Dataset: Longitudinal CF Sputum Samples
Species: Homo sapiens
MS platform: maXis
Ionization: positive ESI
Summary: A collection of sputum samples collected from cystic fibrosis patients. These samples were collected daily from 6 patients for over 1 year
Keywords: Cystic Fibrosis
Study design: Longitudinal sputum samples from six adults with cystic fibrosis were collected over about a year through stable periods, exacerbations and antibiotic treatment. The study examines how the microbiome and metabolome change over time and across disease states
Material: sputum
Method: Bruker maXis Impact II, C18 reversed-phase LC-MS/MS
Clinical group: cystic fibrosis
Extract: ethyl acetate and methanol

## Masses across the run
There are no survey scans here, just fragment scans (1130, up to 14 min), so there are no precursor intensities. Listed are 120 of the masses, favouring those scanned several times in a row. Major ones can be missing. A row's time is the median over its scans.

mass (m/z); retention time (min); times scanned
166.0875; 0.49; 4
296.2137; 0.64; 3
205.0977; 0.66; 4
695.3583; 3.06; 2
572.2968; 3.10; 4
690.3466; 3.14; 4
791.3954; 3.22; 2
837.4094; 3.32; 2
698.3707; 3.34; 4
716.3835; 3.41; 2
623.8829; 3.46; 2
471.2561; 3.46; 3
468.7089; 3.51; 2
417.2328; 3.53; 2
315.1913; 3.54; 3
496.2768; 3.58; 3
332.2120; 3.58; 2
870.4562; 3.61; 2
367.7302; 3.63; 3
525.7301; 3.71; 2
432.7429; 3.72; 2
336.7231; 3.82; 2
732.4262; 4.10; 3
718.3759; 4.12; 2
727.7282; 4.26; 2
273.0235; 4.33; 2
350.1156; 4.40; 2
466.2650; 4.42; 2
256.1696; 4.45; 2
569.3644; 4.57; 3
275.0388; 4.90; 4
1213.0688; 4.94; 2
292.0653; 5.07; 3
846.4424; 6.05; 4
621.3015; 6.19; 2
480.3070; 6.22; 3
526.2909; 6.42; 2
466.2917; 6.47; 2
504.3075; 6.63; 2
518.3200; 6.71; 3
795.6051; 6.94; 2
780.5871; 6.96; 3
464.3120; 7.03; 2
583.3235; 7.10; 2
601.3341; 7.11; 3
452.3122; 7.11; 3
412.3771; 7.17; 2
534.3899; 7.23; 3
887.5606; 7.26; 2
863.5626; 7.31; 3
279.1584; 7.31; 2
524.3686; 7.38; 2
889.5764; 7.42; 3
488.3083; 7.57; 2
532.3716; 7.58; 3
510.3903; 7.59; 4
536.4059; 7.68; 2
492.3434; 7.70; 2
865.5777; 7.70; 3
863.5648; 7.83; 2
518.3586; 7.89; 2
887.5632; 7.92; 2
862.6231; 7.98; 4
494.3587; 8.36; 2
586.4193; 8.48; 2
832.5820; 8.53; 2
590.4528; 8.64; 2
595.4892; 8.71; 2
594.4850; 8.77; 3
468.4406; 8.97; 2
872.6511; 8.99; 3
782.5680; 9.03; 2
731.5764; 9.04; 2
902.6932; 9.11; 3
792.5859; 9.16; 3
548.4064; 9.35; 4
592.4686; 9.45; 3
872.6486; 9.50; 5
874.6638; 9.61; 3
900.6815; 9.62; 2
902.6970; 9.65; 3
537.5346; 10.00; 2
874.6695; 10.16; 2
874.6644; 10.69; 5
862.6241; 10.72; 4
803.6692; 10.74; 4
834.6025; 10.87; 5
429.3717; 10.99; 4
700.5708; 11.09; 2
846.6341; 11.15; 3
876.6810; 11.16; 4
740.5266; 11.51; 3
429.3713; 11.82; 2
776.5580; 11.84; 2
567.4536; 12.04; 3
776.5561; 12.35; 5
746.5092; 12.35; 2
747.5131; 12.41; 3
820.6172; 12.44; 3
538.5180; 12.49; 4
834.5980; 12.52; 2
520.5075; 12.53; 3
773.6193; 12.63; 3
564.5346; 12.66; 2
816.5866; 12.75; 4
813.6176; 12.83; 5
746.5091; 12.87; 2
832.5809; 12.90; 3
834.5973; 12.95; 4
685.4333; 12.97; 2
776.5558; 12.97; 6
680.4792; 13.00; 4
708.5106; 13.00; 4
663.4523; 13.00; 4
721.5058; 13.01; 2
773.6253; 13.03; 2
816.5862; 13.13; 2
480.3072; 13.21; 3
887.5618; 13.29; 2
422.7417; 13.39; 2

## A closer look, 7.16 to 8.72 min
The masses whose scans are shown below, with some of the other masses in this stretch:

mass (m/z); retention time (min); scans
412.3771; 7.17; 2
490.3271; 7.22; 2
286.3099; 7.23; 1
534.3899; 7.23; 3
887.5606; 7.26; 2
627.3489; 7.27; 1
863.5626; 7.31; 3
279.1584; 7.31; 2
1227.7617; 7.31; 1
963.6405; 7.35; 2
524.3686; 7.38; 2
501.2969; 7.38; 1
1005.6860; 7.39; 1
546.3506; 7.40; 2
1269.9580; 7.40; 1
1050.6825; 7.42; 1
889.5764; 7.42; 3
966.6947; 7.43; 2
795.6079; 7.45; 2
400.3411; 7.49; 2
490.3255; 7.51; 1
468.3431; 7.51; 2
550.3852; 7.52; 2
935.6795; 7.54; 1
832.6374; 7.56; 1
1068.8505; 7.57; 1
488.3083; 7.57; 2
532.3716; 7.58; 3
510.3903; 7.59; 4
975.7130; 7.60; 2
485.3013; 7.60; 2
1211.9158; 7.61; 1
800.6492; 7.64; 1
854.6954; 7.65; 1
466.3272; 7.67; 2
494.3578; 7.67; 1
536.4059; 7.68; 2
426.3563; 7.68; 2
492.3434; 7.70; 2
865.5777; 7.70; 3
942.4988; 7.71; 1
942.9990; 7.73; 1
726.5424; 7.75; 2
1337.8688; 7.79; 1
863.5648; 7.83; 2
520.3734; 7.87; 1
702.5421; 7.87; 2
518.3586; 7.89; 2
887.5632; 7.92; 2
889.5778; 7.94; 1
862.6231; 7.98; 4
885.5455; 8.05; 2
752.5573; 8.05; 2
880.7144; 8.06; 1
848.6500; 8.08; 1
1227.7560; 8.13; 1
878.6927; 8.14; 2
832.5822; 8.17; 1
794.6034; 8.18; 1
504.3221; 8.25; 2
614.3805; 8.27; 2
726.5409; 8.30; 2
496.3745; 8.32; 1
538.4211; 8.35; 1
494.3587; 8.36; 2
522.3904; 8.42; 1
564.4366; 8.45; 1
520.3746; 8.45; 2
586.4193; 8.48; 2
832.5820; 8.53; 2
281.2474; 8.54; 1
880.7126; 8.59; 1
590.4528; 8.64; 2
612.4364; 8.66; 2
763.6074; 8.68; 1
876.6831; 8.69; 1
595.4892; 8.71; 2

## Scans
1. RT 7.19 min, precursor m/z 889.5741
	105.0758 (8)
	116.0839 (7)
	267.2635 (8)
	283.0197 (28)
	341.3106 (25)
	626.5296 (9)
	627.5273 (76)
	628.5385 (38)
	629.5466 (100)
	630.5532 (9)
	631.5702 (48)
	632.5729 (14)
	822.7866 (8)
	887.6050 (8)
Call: Probably PI 38:3, C47H85O13P, as [M+H]+. Estimated probability 0.75.
Peak assignments:
- 283.0197: C8H12O9P+
- 631.5702: C41H75O4+

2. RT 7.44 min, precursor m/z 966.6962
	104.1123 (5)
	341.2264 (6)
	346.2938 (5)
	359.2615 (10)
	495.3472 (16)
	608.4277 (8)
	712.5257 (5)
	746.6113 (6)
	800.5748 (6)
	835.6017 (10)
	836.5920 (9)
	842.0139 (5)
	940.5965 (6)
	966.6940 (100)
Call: Tentative composition C51H101NO13P+. This scan alone may not settle the call. Estimated probability 0.70.
Peak assignments:
- 346.2938: C19H40NO4+
- 608.4277: C31H63NO8P+
- 835.6017: C45H88O11P+ (C6H13NO2 lost)
- 966.6940: C51H101NO13P+ precursor

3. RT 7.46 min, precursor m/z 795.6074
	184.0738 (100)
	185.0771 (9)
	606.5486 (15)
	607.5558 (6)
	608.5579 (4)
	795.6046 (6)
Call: A weak lead: PC O-38:5, C46H84NO7P, [M+H]+. The selected precursor is its M+1 isotope peak. Estimated probability 0.55.

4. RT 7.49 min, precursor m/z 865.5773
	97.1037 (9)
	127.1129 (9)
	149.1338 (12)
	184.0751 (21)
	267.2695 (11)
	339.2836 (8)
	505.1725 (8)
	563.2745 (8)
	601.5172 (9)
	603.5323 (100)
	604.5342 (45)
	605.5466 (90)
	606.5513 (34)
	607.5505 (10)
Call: Probably PI 36:1, C45H85O13P, as [M+H]+. Estimated probability 0.75.
Peak assignments:
- 127.1129: C8H15O+
- 267.2695: C18H35O+
- 601.5172: C39H69O4+
- 603.5323: C39H71O4+
- 605.5466: C39H73O4+

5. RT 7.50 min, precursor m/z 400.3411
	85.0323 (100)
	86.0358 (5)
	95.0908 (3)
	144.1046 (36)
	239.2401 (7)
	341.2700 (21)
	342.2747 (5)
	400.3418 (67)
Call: Tentative composition C23H46NO4+. This scan alone may not settle the call. Some main peaks are unassigned, so the spectrum may be mixed.

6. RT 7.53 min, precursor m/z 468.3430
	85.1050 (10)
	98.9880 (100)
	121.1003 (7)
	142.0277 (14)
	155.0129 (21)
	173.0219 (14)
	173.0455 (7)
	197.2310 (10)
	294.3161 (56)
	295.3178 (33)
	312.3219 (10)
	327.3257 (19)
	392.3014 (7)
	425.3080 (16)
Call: Probably LPE O-18:0, C23H50NO6P, as [M+H]+. Estimated probability 0.79.
Peak assignments:
- 121.1003: C9H13+
- 294.3161: C20H40N+
- 327.3257: C21H43O2+ (C2H8NO4P lost)

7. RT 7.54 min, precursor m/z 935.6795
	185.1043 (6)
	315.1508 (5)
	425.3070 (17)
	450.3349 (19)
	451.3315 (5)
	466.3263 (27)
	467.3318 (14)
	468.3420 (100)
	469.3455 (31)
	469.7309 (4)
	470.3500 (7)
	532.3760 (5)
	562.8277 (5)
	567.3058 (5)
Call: Elutes with scan 6, and the two masses fit one molecule, C23H50NO6P, as [M+H]+ there and [2M+H]+ here. So this ion is probably C46H101N2O12P2+.
Peak assignments:
- 185.1043: C5H18N2O3P+
- 567.3058: C23H53O11P2+

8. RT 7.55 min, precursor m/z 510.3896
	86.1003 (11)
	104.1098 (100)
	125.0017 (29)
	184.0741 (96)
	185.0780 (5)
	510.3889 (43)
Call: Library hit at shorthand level: LPC O-18:0 | C26H56NO6P | [M+H]+.

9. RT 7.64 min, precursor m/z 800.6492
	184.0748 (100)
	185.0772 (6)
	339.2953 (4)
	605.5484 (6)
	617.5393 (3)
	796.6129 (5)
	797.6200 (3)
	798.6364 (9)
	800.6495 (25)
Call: Level 3: PC O-38:2 | C46H90NO7P | [M+H]+.
Peak assignments:
- 605.5484: C39H73O4+ (C7H18NO3P lost)
- 800.6495: C46H91NO7P+ precursor

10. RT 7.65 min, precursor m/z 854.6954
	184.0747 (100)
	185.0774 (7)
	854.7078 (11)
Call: [M+H]+ of PC O-42:3, C50H96NO7P (rule-based lipid annotation). Sum composition; the individual chains are not resolved.

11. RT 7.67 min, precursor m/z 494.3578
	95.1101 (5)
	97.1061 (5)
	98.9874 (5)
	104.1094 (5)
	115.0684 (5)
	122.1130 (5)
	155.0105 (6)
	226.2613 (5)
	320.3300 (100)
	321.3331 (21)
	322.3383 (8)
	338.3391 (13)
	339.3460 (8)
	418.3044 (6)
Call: Probably LPE O-20:1, C25H52NO6P, as [M+H]+. This scan alone may not settle the call. Estimated probability 0.71.
Peak assignments:
- 155.0105: C3H8O5P+
- 320.3300: C22H42N+
- 338.3391: C22H44NO+ (C3H9O5P lost)
- 418.3044: C22H45NO4P+ (C3H8O2 lost)

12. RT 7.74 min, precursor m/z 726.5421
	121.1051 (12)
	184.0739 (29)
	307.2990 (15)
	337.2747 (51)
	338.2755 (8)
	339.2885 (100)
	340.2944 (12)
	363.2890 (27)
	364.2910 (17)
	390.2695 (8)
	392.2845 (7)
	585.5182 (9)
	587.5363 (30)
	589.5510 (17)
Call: Ion formula C41H77NO7P+; adduct and structure open. Estimated probability 0.99. Likely class: Glycerophospholipids.
Peak assignments:
- 307.2990: C21H39O+
- 337.2747: C21H37O3+
- 339.2885: C21H39O3+
- 363.2890: C23H39O3+
- 587.5363: C39H71O3+ (C2H6NO4P lost)

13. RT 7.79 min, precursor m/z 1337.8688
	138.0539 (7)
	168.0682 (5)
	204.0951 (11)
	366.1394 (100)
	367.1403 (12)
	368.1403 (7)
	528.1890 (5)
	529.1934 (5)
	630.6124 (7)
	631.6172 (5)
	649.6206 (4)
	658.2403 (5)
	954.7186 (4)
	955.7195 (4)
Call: Tentative composition C68H125N2O23+. Estimated probability 0.58.
Peak assignments:
- 138.0539: C7H8NO2+
- 366.1394: C14H24NO10+
- 368.1403: C28H18N+
- 954.7186: C54H100NO12+
Ranked candidates for C68H124N2O23 [M+H]+:
- GA1 d18:1/24:1, CCCCCCCCC=CCCCCCCCCCCCCCC(=O)NC(COC1OC(CO)C(OC2OC(CO)C(OC3OC(CO)C(O)C(OC4OC(CO)C(O)C(O)C4O)C3NC(C)=O)C(O)C2O)C(O)C1O)C(O)C=CCCCCCCCCCCCCC (13%)
- Gb4Cer d18:1/24:1, CCCCCCCCC=CCCCCCCCCCCCCCC(=O)NC(COC1OC(CO)C(OC2OC(CO)C(OC3OC(CO)C(O)C(OC4OC(CO)C(O)C(O)C4NC(C)=O)C3O)C(O)C2O)C(O)C1O)C(O)C=CCCCCCCCCCCCCC (9%)
- GA1 d20:0/22:2, CCCCCC=CCC=CCCCCCCCCCCCC(=O)NC(COC1OC(CO)C(OC2OC(CO)C(OC3OC(CO)C(O)C(OC4OC(CO)C(O)C(O)C4O)C3NC(C)=O)C(O)C2O)C(O)C1O)C(O)CCCCCCCCCCCCCCCCC (6%)
- GA1 d20:1/22:1, CCCCCCCCC=CCCCCCCCCCCCC(=O)NC(COC1OC(CO)C(OC2OC(CO)C(OC3OC(CO)C(O)C(OC4OC(CO)C(O)C(O)C4O)C3NC(C)=O)C(O)C2O)C(O)C1O)C(O)C=CCCCCCCCCCCCCCCC (3%)
- not listed (69%)

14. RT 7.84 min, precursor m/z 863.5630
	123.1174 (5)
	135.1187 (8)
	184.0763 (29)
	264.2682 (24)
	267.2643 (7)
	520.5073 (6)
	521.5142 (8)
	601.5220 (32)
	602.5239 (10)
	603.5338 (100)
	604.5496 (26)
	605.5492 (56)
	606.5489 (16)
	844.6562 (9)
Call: C45H84O13P+; most likely C45H83O13P as [M+H]+. No structure assigned. Estimated probability 0.75.
Peak assignments:
- 123.1174: C9H15+
- 601.5220: C39H69O4+
- 603.5338: C39H71O4+
- 605.5492: C39H73O4+

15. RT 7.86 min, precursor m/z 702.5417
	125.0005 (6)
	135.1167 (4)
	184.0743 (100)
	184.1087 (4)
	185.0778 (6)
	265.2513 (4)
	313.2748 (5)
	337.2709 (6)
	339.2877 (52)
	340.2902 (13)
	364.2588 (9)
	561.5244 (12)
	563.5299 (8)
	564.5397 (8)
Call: Ion formula C39H77NO7P+; adduct and structure open. Estimated probability 1.00. Likely class: Glycerophospholipids.
Peak assignments:
- 125.0005: C2H6O4P+
- 135.1167: C10H15+
- 313.2748: C19H37O3+
- 337.2709: C21H37O3+
- 339.2877: C21H39O3+
- 364.2588: C18H39NO4P+
- 561.5244: C37H69O3+ (C2H8NO4P lost)

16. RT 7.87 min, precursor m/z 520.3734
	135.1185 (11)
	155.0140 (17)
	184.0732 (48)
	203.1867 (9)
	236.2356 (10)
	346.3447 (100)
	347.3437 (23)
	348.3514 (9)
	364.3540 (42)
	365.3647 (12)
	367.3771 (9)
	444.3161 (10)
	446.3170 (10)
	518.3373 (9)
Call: Tentative composition C27H55NO6P+. This scan alone may not settle the call. Estimated probability 0.81.
Peak assignments:
- 236.2356: C16H30N+
- 346.3447: C24H44N+
- 364.3540: C24H46NO+ (C3H9O5P lost)

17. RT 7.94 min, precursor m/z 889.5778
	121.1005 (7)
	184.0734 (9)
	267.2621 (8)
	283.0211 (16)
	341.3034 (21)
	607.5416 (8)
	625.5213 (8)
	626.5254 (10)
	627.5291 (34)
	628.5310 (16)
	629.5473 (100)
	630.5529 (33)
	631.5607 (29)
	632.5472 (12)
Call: C47H86O13P+; most likely C47H85O13P as [M+H]+. No structure assigned. Estimated probability 0.93. Likely class: Glycerophospholipids.
Peak assignments:
- 121.1005: C9H13+
- 341.3034: C21H41O3+
- 625.5213: C41H69O4+
- 629.5473: C41H73O4+

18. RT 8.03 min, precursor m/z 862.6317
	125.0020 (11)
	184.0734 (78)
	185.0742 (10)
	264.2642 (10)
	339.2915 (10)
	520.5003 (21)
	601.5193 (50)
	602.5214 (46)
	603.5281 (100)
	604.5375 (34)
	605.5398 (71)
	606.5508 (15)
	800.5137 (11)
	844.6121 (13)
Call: phosphatidylcholine; PC 42:6; C50H88NO8P; [M+H]+.
Peak assignments:
- 601.5193: C39H69O4+
- 602.5214: C35H73NO4P+
- 604.5375: C35H75NO4P+
- 844.6121: C50H87NO7P+ (H2O lost)

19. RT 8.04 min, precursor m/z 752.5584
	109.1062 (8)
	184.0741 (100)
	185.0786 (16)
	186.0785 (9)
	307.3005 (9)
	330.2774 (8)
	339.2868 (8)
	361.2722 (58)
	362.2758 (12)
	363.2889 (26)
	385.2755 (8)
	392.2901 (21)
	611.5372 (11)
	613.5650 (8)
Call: Ion formula C43H79NO7P+; adduct and structure open. Estimated probability 0.99. Likely class: Glycerophospholipids.
Peak assignments:
- 307.3005: C21H39O+
- 330.2774: C22H36NO+
- 339.2868: C21H39O3+
- 361.2722: C23H37O3+
- 363.2889: C23H39O3+
- 611.5372: C41H71O3+ (C2H8NO4P lost)

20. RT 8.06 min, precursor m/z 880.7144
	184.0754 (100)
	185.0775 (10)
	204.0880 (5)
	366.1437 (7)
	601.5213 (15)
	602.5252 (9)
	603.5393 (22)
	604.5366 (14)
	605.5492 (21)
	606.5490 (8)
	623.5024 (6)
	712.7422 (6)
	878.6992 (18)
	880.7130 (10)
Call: C52H99NO7P+; most likely C52H98NO7P as [M+H]+. No structure assigned. Estimated probability 0.75.
Peak assignments:
- 366.1437: C18H25NO5P+
- 601.5213: C39H69O4+
- 602.5252: C35H73NO4P+
- 604.5366: C35H75NO4P+
- 605.5492: C39H73O4+
- 623.5024: C34H72O7P+
- 880.7130: C52H99NO7P+ precursor

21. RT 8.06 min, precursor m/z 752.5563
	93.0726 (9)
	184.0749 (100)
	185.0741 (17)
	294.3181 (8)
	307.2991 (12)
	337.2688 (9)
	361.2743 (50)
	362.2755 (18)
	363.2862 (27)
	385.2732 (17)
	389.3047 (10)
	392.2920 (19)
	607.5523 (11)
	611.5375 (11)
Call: Ion formula C43H79NO7P+; adduct and structure open. Estimated probability 0.99.
Peak assignments:
- 307.2991: C21H39O+
- 361.2743: C23H37O3+
- 363.2862: C23H39O3+
- 389.3047: C25H41O3+
- 611.5375: C41H71O3+ (C2H8NO4P lost)

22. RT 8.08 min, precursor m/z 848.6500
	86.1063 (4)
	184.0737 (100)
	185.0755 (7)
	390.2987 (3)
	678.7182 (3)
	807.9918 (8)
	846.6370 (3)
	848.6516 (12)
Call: A weak lead: PC O-42:6, C50H90NO7P, [M+H]+. Estimated probability 0.58.

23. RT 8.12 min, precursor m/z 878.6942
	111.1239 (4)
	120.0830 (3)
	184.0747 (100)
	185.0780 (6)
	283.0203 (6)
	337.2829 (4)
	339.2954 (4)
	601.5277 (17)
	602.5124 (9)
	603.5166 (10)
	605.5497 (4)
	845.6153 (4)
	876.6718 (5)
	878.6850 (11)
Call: Lipid: PC O-44:5 (C52H96NO7P, [M+H]+). Only the total of carbons and double bonds is known.
Peak assignments:
- 601.5277: C36H74O4P+
- 602.5124: C38H68NO4+
- 605.5497: C39H73O4+

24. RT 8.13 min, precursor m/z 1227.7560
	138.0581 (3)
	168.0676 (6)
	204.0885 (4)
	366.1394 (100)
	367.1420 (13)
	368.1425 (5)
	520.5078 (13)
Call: [M+H]+ of C60H110N2O23; a weak lead is CCCCCCCCCCCCCC=CC(O)C(COC1OC(CO)C(OC2OC(CO)C(OC3OC(CO)C(O)C(O)C3NC(C)=O)C(OC3OC(CO)C(O)C(O)C3O)C2O)C(O)C1O)NC(=O)CCCCCCCCCCCCCCC or something close to it. Estimated probability 0.51.
Peak assignments:
- 366.1394: C14H24NO10+

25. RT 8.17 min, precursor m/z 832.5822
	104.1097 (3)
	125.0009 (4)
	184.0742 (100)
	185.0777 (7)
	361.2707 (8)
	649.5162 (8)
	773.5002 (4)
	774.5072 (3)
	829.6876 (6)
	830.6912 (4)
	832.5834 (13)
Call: C48H83NO8P+; most likely C48H82NO8P as [M+H]+. No structure assigned. Estimated probability 0.92. Likely class: Glycerophospholipids.
Peak assignments:
- 361.2707: C23H37O3+
- 832.5834: C48H83NO8P+ precursor

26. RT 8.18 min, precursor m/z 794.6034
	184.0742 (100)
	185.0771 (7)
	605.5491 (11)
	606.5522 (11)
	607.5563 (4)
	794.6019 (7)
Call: Tentative composition C46H85NO7P+. This scan alone may not settle the call. Estimated probability 0.67.
Peak assignments:
- 605.5491: C39H73O4+ (C7H12NO3P lost)
- 606.5522: C35H77NO4P+ (C11H8O3 lost)
- 794.6019: C46H85NO7P+ precursor

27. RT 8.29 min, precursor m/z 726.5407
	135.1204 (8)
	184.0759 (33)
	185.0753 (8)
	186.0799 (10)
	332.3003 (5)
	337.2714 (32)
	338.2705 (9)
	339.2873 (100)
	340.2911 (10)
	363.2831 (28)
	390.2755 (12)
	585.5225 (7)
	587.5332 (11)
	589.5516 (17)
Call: Tentative composition C41H77NO7P+. Estimated probability 0.79. Likely class: Glycerophospholipids.
Peak assignments:
- 337.2714: C21H37O3+
- 338.2705: C20H36NO3+
- 339.2873: C21H39O3+
- 585.5225: C39H69O3+ (C2H8NO4P lost)
- 589.5516: C39H73O3+ (C2H4NO4P lost)

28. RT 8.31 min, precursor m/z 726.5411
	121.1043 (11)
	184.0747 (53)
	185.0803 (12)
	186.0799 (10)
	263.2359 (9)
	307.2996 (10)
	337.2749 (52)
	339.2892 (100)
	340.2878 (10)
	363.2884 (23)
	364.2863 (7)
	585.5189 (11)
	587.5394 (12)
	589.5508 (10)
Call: Ion formula C41H77NO7P+; adduct and structure open. Estimated probability 0.99. Likely class: Glycerophospholipids.
Peak assignments:
- 263.2359: C18H31O+
- 307.2996: C21H39O+
- 337.2749: C21H37O3+
- 339.2892: C21H39O3+
- 363.2884: C23H39O3+
- 364.2863: C22H38NO3+
- 585.5189: C39H69O3+ (C2H8NO4P lost)
- 587.5394: C39H71O3+ (C2H6NO4P lost)

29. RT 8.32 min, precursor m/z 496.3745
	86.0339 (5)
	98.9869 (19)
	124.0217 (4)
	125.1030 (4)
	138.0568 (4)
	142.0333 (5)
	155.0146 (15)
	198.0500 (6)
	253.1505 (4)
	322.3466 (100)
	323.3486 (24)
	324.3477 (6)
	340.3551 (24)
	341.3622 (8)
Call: C25H55NO6P+; most likely C25H54NO6P as [M+H]+. No structure assigned. Estimated probability 0.93. Likely class: Glycerophospholipids.
Peak assignments:
- 322.3466: C22H44N+
- 340.3551: C22H46NO+ (C3H9O5P lost)

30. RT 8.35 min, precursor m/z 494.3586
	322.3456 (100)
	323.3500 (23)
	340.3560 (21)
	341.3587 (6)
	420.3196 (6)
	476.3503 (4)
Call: LPE O-20:1, C25H52NO6P, [M+H]+ (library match). The chain is known only by its carbons and double bonds. Class: ether lysophosphatidylethanolamine.
Peak assignments:
- 322.3456: C22H44N+ (C3H9O6P lost)
- 340.3560: C22H46NO+ (C3H7O5P lost)
- 420.3196: C22H47NO4P+ (C3H6O2 lost)
- 476.3503: C25H51NO5P+ (H2O lost)

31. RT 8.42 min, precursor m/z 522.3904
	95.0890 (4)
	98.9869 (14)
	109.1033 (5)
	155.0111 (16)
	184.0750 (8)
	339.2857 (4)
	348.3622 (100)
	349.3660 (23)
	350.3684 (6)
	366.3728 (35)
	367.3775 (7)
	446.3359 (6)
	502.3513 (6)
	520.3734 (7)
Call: A weak lead: LPE O-22:1, C27H56NO6P, [M+H]+. Estimated probability 0.59.
Peak assignments:
- 339.2857: C21H39O3+
- 348.3622: C24H46N+
- 366.3728: C24H48NO+ (C3H9O5P lost)
- 446.3359: C24H49NO4P+ (C3H8O2 lost)

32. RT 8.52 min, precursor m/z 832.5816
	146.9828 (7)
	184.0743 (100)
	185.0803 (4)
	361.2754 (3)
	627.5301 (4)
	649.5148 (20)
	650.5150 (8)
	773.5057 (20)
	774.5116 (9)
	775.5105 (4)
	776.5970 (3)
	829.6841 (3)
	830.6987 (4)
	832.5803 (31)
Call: Tentative composition C46H84NNaO8P+. Estimated probability 0.61. Likely class: Glycerophospholipids.
Peak assignments:
- 773.5057: C43H75NaO8P+ (C3H9N lost)
- 832.5803: C46H84NNaO8P+ precursor

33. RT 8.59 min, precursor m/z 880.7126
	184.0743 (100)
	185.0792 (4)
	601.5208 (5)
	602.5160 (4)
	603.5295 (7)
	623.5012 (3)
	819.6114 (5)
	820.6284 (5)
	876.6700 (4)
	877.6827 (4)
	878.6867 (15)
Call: [M+H]+ of PC O-44:4, C52H98NO7P (rule-based lipid annotation).
Peak assignments:
- 601.5208: C39H69O4+
- 602.5160: C38H68NO4+

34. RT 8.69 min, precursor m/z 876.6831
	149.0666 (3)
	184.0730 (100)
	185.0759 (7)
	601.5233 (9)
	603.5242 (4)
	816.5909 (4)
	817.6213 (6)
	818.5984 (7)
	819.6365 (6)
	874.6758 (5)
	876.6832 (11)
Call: [M+H]+ of PC O-44:6, C52H94NO7P (rule-based lipid annotation). Only the total of carbons and double bonds is known.
Peak assignments:
- 818.5984: C48H85NO7P+ (C4H10 lost)

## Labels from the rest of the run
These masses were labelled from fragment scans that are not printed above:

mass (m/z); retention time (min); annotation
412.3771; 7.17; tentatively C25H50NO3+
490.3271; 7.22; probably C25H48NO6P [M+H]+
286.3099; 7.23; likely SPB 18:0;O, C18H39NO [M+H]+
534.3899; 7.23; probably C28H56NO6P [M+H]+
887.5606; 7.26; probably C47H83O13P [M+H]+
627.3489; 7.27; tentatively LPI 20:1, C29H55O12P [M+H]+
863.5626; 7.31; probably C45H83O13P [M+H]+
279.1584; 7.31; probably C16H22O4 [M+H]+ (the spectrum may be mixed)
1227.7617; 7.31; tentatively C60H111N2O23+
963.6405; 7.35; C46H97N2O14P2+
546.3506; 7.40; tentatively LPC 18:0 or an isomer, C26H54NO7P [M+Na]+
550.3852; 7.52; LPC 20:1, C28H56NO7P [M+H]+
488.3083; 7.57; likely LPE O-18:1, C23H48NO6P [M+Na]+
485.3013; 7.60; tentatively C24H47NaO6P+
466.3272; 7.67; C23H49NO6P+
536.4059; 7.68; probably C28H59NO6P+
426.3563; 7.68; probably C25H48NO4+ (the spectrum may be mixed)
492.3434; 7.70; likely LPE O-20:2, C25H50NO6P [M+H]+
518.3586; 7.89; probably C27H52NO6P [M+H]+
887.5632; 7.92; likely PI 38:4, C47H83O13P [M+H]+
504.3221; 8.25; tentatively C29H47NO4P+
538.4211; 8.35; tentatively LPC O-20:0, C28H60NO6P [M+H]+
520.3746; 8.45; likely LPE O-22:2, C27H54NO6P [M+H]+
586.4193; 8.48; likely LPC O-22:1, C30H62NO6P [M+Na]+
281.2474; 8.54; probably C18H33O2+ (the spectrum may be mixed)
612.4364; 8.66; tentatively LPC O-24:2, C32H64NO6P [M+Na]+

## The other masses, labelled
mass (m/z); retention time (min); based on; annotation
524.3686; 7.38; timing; probably [M+H]+ of the molecule that gives 546.3506 (tentatively LPC 18:0 or an isomer)
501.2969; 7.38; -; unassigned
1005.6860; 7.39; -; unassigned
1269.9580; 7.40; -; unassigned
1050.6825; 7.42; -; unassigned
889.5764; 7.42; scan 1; likely PI 38:3, C47H85O13P [M+H]+
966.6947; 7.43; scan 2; tentatively C51H101NO13P+
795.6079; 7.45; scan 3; perhaps an isotope peak of C46H85NO7P+
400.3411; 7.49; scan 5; tentatively C23H46NO4+ (the spectrum may be mixed)
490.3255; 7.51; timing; probably [M+Na]+ of the molecule that gives 468.3431 (likely LPE O-18:0)
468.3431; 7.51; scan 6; likely LPE O-18:0, C23H50NO6P [M+H]+
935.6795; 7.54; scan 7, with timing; probably [2M+H]+ of the molecule that gives 468.3431 (likely LPE O-18:0)
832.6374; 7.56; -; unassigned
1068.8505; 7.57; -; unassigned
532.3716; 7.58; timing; probably [M+Na]+ of the molecule that gives 510.3903 (putatively LPC O-18:0)
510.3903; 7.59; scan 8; putatively LPC O-18:0, C26H56NO6P [M+H]+
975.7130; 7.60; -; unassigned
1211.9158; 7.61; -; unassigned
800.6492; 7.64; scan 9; PC O-38:2, C46H90NO7P [M+H]+
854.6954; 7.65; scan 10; PC O-42:3, C50H96NO7P [M+H]+
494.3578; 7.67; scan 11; likely LPE O-20:1, C25H52NO6P [M+H]+
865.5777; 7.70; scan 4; likely PI 36:1, C45H85O13P [M+H]+
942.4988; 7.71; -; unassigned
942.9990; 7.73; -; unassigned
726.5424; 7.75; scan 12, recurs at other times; C41H77NO7P+ (perhaps background, or a peak's tail)
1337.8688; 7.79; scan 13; tentatively C68H125N2O23+
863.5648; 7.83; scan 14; probably C45H83O13P [M+H]+
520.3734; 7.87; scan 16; tentatively C27H55NO6P+
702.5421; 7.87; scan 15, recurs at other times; C39H77NO7P+ (perhaps background, or a peak's tail)
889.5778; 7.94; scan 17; probably C47H85O13P [M+H]+
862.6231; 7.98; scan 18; PC 42:6, C50H88NO8P [M+H]+
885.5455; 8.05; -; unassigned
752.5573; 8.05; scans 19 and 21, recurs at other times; C43H79NO7P+ (perhaps background, or a peak's tail)
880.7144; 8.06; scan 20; probably C52H98NO7P [M+H]+
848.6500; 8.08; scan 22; tentatively PC O-42:6, C50H90NO7P [M+H]+
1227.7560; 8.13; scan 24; tentatively CCCCCCCCCCCCCC=CC(O)C(COC1OC(CO)C(OC2OC(CO)C(OC3OC(CO)C(O)C(O)C3NC(C)=O)C(OC3OC(CO)C(O)C(O)C3O)C2O)C(O)C1O)NC(=O)CCCCCCCCCCCCCCC or an isomer, C60H110N2O23 [M+H]+
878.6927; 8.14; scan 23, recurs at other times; PC O-44:5, C52H96NO7P [M+H]+ (perhaps background, or a peak's tail)
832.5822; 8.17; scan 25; probably C48H82NO8P [M+H]+
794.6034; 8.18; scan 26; tentatively C46H85NO7P+
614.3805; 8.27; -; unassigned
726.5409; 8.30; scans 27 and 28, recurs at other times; tentatively C41H77NO7P+ (perhaps background, or a peak's tail)
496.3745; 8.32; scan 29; probably C25H54NO6P [M+H]+
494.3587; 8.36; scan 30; putatively LPE O-20:1, C25H52NO6P [M+H]+
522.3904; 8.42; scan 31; tentatively LPE O-22:1, C27H56NO6P [M+H]+
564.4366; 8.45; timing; probably [M+H]+ of the molecule that gives 586.4193 (likely LPC O-22:1)
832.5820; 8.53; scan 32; tentatively C46H84NNaO8P+
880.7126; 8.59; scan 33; PC O-44:4, C52H98NO7P [M+H]+
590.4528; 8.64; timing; probably [M+H]+ of the molecule that gives 612.4364 (tentatively LPC O-24:2)
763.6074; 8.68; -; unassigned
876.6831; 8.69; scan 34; PC O-44:6, C52H94NO7P [M+H]+
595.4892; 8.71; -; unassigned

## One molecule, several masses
- At 7.40 min, 2 masses probably come from one molecule, tentatively LPC 18:0 or an isomer (C26H54NO7P): 546.3506 [M+Na]+ and 524.3686 [M+H]+.
- At 7.51 min, 3 masses probably come from one molecule, likely LPE O-18:0 (C23H50NO6P): 468.3431 [M+H]+, 490.3255 [M+Na]+ and 935.6795 [2M+H]+.
- At 7.59 min, 2 masses probably come from one molecule, putatively LPC O-18:0 (C26H56NO6P): 510.3903 [M+H]+ and 532.3716 [M+Na]+.
- At 8.48 min, 2 masses probably come from one molecule, likely LPC O-22:1 (C30H62NO6P): 586.4193 [M+Na]+ and 564.4366 [M+H]+.
- At 8.66 min, 2 masses probably come from one molecule, tentatively LPC O-24:2 (C32H64NO6P): 612.4364 [M+Na]+ and 590.4528 [M+H]+.